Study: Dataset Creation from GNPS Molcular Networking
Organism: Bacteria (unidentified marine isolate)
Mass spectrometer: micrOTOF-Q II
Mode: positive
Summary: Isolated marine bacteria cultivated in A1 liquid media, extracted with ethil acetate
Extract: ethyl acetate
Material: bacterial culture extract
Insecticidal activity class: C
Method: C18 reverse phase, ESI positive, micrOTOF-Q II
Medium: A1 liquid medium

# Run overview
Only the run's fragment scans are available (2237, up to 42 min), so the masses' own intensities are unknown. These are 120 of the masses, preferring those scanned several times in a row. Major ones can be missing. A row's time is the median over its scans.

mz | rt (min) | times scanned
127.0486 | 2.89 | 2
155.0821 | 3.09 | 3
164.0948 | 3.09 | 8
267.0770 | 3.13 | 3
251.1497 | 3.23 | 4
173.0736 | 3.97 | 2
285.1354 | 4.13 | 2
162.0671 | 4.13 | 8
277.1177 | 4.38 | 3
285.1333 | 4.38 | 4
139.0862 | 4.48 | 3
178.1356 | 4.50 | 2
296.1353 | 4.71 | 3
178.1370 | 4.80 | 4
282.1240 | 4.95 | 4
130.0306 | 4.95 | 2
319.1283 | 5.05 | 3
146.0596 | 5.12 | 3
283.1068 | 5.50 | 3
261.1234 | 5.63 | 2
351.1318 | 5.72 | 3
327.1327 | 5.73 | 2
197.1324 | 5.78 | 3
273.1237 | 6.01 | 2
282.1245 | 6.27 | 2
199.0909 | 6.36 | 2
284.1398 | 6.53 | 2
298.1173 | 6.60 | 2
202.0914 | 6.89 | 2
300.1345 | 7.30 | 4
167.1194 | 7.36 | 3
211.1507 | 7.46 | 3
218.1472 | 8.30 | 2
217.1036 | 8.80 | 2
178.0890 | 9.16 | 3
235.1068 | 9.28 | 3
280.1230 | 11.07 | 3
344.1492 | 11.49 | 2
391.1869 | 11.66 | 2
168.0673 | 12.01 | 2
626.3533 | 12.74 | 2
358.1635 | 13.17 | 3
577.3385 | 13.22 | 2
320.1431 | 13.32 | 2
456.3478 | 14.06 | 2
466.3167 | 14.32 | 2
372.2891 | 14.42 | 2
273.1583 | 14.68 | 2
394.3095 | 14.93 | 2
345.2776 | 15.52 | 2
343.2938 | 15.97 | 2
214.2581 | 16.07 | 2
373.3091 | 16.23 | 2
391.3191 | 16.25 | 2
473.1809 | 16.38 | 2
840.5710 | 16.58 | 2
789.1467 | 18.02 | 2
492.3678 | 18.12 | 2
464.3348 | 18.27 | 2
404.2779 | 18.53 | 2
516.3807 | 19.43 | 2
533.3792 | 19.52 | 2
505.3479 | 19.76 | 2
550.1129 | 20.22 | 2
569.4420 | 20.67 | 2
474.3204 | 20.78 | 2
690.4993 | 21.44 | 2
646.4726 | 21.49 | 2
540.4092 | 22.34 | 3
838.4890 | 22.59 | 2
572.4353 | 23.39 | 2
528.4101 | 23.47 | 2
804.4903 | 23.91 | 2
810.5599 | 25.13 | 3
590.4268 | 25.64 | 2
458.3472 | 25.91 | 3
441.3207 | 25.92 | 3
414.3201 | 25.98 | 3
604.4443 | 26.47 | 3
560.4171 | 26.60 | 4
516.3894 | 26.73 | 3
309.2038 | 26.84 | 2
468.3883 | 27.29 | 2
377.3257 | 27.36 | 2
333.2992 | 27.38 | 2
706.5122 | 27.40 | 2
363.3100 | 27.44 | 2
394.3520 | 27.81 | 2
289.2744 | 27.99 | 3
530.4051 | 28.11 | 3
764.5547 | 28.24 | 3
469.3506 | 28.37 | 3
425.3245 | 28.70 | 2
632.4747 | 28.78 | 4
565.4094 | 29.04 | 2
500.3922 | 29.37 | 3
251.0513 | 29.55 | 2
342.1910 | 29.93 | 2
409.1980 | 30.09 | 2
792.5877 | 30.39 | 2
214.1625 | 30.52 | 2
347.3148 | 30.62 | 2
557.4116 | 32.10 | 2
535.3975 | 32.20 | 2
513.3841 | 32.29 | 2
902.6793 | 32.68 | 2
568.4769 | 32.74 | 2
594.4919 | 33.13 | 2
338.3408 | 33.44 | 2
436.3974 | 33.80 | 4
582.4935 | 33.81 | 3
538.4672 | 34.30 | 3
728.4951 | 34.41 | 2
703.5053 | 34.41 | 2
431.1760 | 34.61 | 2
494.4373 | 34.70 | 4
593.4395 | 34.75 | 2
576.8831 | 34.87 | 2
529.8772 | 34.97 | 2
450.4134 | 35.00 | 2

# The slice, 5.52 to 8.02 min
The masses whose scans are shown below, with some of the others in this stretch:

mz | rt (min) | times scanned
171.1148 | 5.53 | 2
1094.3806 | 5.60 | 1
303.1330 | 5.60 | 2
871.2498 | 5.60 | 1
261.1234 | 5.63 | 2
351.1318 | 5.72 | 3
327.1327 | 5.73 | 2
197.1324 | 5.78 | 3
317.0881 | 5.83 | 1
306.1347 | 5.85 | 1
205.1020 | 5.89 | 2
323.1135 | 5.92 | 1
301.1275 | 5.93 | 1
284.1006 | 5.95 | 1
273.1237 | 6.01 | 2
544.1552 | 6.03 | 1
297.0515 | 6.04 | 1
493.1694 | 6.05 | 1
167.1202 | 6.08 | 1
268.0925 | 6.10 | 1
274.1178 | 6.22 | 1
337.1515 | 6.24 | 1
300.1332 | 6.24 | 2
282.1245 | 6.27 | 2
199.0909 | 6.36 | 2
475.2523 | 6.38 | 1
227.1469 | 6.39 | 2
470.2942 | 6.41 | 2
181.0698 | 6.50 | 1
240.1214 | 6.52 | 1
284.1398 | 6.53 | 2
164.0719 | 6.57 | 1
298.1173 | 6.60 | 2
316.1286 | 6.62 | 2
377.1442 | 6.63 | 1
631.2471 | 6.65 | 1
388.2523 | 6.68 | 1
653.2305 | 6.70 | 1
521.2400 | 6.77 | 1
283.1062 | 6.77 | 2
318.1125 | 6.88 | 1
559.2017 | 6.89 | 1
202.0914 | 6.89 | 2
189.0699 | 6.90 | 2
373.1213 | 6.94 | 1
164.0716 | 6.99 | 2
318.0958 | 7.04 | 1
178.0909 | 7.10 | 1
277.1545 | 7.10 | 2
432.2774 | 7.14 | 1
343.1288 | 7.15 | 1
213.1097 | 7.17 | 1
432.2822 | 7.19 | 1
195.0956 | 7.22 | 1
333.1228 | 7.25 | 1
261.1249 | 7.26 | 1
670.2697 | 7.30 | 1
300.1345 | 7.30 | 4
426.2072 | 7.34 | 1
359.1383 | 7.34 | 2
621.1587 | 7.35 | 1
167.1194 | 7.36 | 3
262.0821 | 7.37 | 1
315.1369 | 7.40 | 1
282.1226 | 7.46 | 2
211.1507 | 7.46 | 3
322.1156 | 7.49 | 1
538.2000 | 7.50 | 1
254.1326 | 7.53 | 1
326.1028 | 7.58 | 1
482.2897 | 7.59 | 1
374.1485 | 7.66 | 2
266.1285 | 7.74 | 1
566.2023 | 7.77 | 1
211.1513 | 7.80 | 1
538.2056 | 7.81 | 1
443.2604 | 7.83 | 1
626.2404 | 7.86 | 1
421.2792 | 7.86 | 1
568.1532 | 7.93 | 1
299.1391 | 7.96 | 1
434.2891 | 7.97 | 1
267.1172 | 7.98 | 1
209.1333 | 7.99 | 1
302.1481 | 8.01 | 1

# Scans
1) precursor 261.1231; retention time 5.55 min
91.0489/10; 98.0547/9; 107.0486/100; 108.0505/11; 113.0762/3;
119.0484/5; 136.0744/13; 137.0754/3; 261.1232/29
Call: Level 3: C14H16N2O3 | [M+H]+ | cyclo(tyrosyl-prolyl) or isomer | O=C1C(Cc2ccc(O)cc2)N=C(O)C2CCCN12.
Peak formulas, by exact mass:
261.1232 C14H17N2O3+ (precursor)
136.0744 C8H10NO+
119.0484 C8H7O+
107.0486 C7H7O+
91.0489 C2H7N2O2+

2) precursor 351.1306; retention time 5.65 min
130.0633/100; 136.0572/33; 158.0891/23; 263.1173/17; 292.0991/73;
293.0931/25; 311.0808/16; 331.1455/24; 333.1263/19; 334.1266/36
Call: Candidate ion formulas, none certain: C18H18F3N2O2+, score 0.10. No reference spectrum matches.

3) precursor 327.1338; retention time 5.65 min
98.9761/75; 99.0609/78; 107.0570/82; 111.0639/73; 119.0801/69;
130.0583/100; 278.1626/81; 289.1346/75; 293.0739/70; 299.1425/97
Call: No confident formula. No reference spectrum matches.

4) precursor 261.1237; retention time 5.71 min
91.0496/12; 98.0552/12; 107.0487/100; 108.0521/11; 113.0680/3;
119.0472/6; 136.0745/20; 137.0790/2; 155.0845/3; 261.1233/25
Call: C14H16N2O3, [M+H]+: cyclo(tyrosyl-prolyl) or an isomer (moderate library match). C1CCN2C(=O)C(Cc3ccc(O)cc3)N=C(O)C12.
Peak formulas, by exact mass:
261.1233 C14H17N2O3+ (precursor)
155.0845 C12H11+
136.0745 C8H10NO+
119.0472 C8H7O+
107.0487 C7H7O+
91.0496 C2H7N2O2+

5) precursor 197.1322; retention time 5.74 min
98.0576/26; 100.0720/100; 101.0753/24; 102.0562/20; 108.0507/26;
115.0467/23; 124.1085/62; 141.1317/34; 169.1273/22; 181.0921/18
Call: No confident formula. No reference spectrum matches.

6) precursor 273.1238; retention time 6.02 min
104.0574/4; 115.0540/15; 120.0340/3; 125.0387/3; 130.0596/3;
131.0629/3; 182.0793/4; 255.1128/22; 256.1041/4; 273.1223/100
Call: Best ion formula, uncertain: C15H17N2O3+.
Peak formulas, by exact mass:
273.1223 C15H17N2O3+ (precursor)
255.1128 C15H15N2O2+
182.0793 C9H12NO3+
115.0540 C9H7+

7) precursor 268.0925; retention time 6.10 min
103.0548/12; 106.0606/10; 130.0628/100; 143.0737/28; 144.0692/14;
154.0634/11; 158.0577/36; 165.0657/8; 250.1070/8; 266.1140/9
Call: Candidate ion formulas, none certain: C11H14N3O5+, score 0.47. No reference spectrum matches.

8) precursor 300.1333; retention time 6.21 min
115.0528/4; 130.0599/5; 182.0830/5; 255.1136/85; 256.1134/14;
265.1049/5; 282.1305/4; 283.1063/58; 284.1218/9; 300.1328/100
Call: Ion C16H18N3O3+, likely [M+H]+ of C16H17N3O3; structure open.
Peak formulas, by exact mass:
300.1328 C16H18N3O3+ (precursor)
283.1063 C16H15N2O3+
255.1136 C15H15N2O2+
130.0599 C4H8N3O2+
115.0528 C9H7+

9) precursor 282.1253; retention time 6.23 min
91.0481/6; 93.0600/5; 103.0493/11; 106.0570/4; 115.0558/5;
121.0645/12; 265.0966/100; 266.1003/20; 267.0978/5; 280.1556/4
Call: Comes out with scan 8, and together they fit one molecule, C16H17N3O3, as [M+H]+ there and [M+H-H2O]+ here. The ion is then C16H16N3O2+.
Peak formulas, by exact mass:
265.0966 C16H13N2O2+
121.0645 C8H9O+
103.0493 C3H7N2O2+
91.0481 C2H7N2O2+

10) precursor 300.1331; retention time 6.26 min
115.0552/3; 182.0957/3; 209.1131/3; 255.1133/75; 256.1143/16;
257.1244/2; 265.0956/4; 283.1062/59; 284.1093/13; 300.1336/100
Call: Ion C16H18N3O3+, likely [M+H]+ of C16H17N3O3; structure open.
Peak formulas, by exact mass:
300.1336 C16H18N3O3+ (precursor)
283.1062 C16H15N2O3+
265.0956 C16H13N2O2+
255.1133 C15H15N2O2+
115.0552 C9H7+

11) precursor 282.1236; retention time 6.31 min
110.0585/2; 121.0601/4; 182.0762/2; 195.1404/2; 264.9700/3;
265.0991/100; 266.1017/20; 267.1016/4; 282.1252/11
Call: Comes out with scan 8, and the two masses fit one molecule, C16H17N3O3, as [M+H]+ there and [M+H-H2O]+ here. That would make the ion C16H16N3O2+.
Peak formulas, by exact mass:
282.1252 C16H16N3O2+ (precursor)
265.0991 C16H13N2O2+

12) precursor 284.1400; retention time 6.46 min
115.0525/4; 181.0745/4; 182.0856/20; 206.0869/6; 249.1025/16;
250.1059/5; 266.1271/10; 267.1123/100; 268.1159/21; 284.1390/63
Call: Likely metal adduct ion.

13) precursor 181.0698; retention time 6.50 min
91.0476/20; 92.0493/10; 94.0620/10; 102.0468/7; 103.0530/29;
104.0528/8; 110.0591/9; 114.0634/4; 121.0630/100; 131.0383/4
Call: Candidate ion formulas, none certain: C10H13OS+, score 0.20. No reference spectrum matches.

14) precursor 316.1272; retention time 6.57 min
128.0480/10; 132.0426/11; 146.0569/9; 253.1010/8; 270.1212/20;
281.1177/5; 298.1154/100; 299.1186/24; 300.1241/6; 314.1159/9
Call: Ion C16H18N3O4+, likely [M+H]+ of C16H17N3O4; structure open.
Chance of each structure for C16H17N3O4 [M+H]+:
Asperochramide D, O=C1NC(CC2(O)C(=O)Nc3ccccc32)C(=O)N2CCCC12: 0.19
O=C1C2CCCN2C(=O)C2(O)CC3(O)c4ccccc4NC3N12 (in silico): 0.03
O=C1C2C(O)C3(O)c4ccccc4NC3N2C(=O)C2CCCN12 (in silico): 0.03
other: 0.75
Peak formulas, by exact mass:
298.1154 C16H16N3O3+
270.1212 C15H16N3O2+
132.0426 C8H6NO+
128.0480 C9H6N+

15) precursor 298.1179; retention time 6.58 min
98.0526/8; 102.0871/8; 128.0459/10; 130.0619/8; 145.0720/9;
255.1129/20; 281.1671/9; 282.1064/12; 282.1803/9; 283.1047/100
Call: The ion is C16H16N3O3+. Another ion of the same compound would help confirm this. Some main peaks are unassigned, so the spectrum may be mixed.

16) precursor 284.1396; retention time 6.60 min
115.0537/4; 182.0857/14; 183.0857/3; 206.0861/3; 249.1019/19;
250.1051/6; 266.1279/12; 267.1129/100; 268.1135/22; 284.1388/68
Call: Ion C16H18N3O2+, likely [M+H]+ of C16H17N3O2; structure open. Likely class: Harmala alkaloids.
Chance of each structure for C16H17N3O2 [M+H]+:
NC(=O)C(CCO)Cc1nccc2c1[nH]c1ccccc12 (in silico): 0.16
other: 0.84
Peak formulas, by exact mass:
284.1388 C16H18N3O2+ (precursor)
267.1129 C16H15N2O2+
266.1279 C16H16N3O+
249.1019 C16H13N2O+
115.0537 C9H7+

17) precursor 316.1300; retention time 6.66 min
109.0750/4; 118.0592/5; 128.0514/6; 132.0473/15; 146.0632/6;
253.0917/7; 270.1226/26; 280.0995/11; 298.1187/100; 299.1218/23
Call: Ion C16H18N3O4+, likely [M+H]+ of C16H17N3O4; structure open.
Chance of each structure for C16H17N3O4 [M+H]+:
Asperochramide D, O=C1NC(CC2(O)C(=O)Nc3ccccc32)C(=O)N2CCCC12: 0.19
O=C1C2CCCN2C(=O)C2(O)CC3(O)c4ccccc4NC3N12 (in silico): 0.03
O=C1C2C(O)C3(O)c4ccccc4NC3N2C(=O)C2CCCN12 (in silico): 0.03
other: 0.75
Peak formulas, by exact mass:
298.1187 C16H16N3O3+
270.1226 C15H16N3O2+
118.0592 C3H8N3O2+
109.0750 C6H9N2+

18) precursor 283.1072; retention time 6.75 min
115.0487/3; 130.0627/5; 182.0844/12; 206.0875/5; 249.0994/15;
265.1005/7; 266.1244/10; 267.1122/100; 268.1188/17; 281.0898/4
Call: Best ion formula, uncertain: C14H16N2NaO3+. Another ion of the same compound would help confirm this.

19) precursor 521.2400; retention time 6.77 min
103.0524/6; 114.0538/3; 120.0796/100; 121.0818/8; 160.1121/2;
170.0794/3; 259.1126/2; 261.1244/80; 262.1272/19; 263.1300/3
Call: The ion is C28H33N4O6+.
Peak formulas, by exact mass:
120.0796 C8H10N+
103.0524 C8H7+

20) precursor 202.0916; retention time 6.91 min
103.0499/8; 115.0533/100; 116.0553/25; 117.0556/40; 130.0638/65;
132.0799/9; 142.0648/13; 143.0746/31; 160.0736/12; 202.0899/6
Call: Candidate ion formulas, none certain: C9H16NO2S+, score 0.30. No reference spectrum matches.

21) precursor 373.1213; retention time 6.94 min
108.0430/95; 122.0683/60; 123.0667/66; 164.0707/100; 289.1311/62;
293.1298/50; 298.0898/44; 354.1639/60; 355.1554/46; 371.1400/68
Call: Precursor loses C2H5NO2 to 298.0898. No confident formula. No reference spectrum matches.

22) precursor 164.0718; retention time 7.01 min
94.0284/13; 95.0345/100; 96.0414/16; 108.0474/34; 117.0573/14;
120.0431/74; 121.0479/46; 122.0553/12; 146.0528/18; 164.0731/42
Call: Ion C9H10NO2+, likely [M+H]+ of C9H9NO2; structure open.
Peak formulas, by exact mass:
120.0431 C7H6NO+
94.0284 C5H4NO+

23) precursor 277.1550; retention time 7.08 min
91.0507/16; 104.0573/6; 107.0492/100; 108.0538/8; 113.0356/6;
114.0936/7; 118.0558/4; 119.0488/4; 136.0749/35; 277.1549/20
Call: Tentative: Cyclo(Tyr-Leu) (C15H20N2O3, [M+H]+), CC(C)CC1NC(=O)C(Cc2ccc(O)cc2)NC1=O, or a close isomer.
Peak formulas, by exact mass:
277.1549 C15H21N2O3+ (precursor)
136.0749 C8H10NO+
119.0488 C8H7O+
113.0356 C4H5N2O2+
107.0492 C7H7O+
91.0507 C2H7N2O2+

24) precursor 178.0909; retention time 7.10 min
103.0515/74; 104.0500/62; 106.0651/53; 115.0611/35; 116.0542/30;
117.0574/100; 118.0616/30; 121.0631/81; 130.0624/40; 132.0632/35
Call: Low-mass fragments fit 132.0632 C5H10NO3+. No confident formula. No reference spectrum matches.

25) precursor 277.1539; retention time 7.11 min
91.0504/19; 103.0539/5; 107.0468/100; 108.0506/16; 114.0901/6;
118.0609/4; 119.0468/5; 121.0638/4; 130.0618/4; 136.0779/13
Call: [M+H]+ of C15H20N2O3. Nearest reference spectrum Cyclo(Tyr-Leu), CC(C)CC1NC(=O)C(Cc2ccc(O)cc2)NC1=O; the fit is partial, so an isomer is as likely.
Peak formulas, by exact mass:
121.0638 C8H9O+
119.0468 C8H7O+
114.0901 C6H12NO+
107.0468 C7H7O+
103.0539 C8H7+
91.0504 C2H7N2O2+

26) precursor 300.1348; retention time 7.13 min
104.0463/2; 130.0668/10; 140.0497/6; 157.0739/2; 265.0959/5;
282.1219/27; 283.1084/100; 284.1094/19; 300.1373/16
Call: Ion C16H18N3O3+, likely [M+H]+ of C16H17N3O3; structure open. This scan alone may not settle the call.
Chance of each structure for C16H17N3O3 [M+H]+:
O=C1C2CC3(O)c4ccccc4NC3N2C(=O)C2CCCN12: 0.44
other: 0.56
Peak formulas, by exact mass:
283.1084 C16H15N2O3+
282.1219 C16H16N3O2+
265.0959 C16H13N2O2+
140.0497 C10H6N+

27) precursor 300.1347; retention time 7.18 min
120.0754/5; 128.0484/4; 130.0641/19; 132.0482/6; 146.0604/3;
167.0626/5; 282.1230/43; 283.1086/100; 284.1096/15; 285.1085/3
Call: Ion C16H18N3O3+, likely [M+H]+ of C16H17N3O3; structure open. This scan alone may not settle the call.
Chance of each structure for C16H17N3O3 [M+H]+:
O=C1C2CC3(O)c4ccccc4NC3N2C(=O)C2CCCN12: 0.44
other: 0.56
Peak formulas, by exact mass:
283.1086 C16H15N2O3+
282.1230 C16H16N3O2+
130.0641 C9H8N+
120.0754 C3H10N3O2+

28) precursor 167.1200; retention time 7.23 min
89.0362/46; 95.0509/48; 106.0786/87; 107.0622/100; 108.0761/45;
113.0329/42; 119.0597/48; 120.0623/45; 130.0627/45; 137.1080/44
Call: Best ion formula, uncertain: C9H15N2O+. This scan alone may not settle the call. Some main peaks are unassigned, so the spectrum may be mixed.

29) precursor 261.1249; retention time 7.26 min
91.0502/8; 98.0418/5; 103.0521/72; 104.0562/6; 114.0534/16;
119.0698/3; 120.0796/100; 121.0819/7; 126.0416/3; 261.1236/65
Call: Best ion formula, uncertain: C14H17N2O3+.
Peak formulas, by exact mass:
261.1236 C14H17N2O3+ (precursor)
120.0796 C8H10N+
114.0534 C5H8NO2+
103.0521 C8H7+
91.0502 C2H7N2O2+

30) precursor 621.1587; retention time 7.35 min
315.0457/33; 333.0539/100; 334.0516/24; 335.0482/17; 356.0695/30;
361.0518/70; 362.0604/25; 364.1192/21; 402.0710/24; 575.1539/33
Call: Precursor loses CH2O2 to 575.1539. Candidate ion formulas, none certain: C27H29N2O15+, score 0.11. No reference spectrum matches.

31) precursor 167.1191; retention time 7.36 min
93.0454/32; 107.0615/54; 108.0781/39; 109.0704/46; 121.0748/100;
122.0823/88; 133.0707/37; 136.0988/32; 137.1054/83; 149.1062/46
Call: Ion C9H15N2O+, likely [M+H]+ of C9H14N2O; structure open.
Peak formulas, by exact mass:
149.1062 C9H13N2+
137.1054 C8H13N2+
121.0748 C7H9N2+
107.0615 C6H7N2+
93.0454 C5H5N2+

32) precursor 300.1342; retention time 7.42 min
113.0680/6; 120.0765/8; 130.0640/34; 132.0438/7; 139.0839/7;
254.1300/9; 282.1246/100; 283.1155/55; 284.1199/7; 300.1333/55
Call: Ion C16H18N3O3+, likely [M+H]+ of C16H17N3O3; structure open.
Chance of each structure for C16H17N3O3 [M+H]+:
O=C1C2CC3(O)c4ccccc4NC3N2C(=O)C2CCCN12: 0.48
other: 0.52
Peak formulas, by exact mass:
300.1333 C16H18N3O3+ (precursor)
282.1246 C16H16N3O2+
254.1300 C15H16N3O+
132.0438 C8H6NO+
130.0640 C9H8N+
120.0765 C3H10N3O2+

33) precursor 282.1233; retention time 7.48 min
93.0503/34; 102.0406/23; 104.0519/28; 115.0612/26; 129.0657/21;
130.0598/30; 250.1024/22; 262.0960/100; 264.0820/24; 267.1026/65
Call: The ion is C16H16N3O2+. Another ion of the same compound would help confirm this.

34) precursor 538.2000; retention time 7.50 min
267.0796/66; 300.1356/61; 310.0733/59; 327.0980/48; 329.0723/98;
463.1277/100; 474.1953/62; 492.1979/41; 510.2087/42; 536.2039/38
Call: Candidate ion formulas, none certain: C28H32N3O6S+, score 0.29; C24H32N3O11+, score 0.08. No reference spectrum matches.

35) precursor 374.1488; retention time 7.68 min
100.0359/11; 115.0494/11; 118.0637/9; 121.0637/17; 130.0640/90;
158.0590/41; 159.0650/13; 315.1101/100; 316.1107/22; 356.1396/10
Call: Best ion formula, uncertain: C22H20N3O3+.
Peak formulas, by exact mass:
356.1396 C22H18N3O2+
315.1101 C20H15N2O2+
158.0590 C10H8NO+
130.0640 C9H8N+
121.0637 C8H9O+
118.0637 C8H8N+
115.0494 C4H7N2O2+

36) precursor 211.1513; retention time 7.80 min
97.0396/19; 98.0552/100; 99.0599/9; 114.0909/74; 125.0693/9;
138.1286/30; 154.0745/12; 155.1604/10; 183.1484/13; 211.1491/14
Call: No confident formula. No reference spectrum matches.

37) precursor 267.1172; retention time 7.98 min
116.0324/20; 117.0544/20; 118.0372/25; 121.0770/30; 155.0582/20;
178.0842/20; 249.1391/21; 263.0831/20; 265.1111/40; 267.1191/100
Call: Low-mass fragments fit 116.0324 C4H6NO3+. No confident formula. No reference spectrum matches.

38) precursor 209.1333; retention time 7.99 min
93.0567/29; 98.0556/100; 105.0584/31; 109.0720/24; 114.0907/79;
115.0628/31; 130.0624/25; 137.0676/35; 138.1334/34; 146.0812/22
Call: No confident formula. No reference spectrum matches.

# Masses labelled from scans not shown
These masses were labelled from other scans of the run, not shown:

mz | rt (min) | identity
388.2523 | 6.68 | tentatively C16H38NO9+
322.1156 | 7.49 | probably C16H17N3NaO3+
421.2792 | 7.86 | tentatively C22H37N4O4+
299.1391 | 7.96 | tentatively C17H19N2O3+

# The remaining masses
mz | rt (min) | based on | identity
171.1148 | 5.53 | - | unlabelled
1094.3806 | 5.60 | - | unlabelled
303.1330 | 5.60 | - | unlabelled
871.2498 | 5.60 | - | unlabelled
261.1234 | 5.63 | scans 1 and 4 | tentatively cyclo(tyrosyl-prolyl) or an isomer, C14H16N2O3 [M+H]+
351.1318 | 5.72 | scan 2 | unlabelled
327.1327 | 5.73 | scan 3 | unlabelled
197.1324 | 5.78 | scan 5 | unlabelled
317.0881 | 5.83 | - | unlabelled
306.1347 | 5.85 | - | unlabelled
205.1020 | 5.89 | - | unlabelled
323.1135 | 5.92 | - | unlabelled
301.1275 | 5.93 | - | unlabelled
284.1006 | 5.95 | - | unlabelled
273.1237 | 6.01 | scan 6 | tentatively C15H17N2O3+
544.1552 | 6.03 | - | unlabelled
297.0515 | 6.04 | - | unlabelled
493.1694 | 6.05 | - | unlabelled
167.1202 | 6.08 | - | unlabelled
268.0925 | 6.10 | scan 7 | unlabelled
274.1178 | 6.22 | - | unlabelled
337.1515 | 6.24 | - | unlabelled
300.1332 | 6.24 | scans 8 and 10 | probably C16H17N3O3 [M+H]+
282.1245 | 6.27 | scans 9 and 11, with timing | probably [M+H-H2O]+ of the molecule that gives 300.1332 (C16H17N3O3)
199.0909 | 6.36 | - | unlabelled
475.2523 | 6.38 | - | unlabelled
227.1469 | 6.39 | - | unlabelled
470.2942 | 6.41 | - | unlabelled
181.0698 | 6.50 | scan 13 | unlabelled
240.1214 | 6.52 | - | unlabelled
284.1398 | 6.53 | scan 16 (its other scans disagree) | probably C16H17N3O2 [M+H]+
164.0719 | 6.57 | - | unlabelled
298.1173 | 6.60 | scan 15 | probably C16H16N3O3+ (the spectrum may be mixed)
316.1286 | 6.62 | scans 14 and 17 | probably C16H17N3O4 [M+H]+
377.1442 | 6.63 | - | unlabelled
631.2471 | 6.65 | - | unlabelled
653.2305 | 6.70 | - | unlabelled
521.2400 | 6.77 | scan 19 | C28H33N4O6+
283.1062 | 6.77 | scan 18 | tentatively C14H16N2NaO3+
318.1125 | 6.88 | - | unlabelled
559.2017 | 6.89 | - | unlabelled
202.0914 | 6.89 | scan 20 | unlabelled
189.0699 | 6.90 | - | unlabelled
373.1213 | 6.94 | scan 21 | unlabelled
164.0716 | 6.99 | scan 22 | probably C9H9NO2 [M+H]+
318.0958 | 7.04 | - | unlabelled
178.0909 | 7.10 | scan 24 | unlabelled
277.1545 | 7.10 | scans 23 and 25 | tentatively Cyclo(Tyr-Leu) or an isomer, C15H20N2O3 [M+H]+
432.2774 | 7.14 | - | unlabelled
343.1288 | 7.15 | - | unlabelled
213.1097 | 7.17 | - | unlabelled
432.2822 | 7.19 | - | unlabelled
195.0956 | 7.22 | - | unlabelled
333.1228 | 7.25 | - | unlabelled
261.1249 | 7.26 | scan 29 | tentatively C14H17N2O3+
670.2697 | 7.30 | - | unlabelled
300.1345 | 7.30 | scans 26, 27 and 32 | probably C16H17N3O3 [M+H]+
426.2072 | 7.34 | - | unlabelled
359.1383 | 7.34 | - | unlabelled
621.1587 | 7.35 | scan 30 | unlabelled
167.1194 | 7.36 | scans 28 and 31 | probably C9H14N2O [M+H]+
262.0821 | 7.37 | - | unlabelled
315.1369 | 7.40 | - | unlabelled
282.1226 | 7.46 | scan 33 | probably C16H16N3O2+
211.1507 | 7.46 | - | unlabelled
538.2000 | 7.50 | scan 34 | unlabelled
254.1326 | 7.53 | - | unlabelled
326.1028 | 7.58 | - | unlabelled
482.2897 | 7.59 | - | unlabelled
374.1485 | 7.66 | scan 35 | tentatively C22H20N3O3+
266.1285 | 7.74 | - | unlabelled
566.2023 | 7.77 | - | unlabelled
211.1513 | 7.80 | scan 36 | unlabelled
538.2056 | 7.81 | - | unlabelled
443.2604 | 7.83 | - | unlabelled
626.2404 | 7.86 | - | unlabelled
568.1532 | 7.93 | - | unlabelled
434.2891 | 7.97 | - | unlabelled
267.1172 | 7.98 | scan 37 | unlabelled
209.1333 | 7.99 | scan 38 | unlabelled
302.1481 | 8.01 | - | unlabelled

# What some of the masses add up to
- At 6.24 min, 2 masses probably come from one molecule, C16H17N3O3: 300.1332 [M+H]+ and 282.1245 [M+H-H2O]+.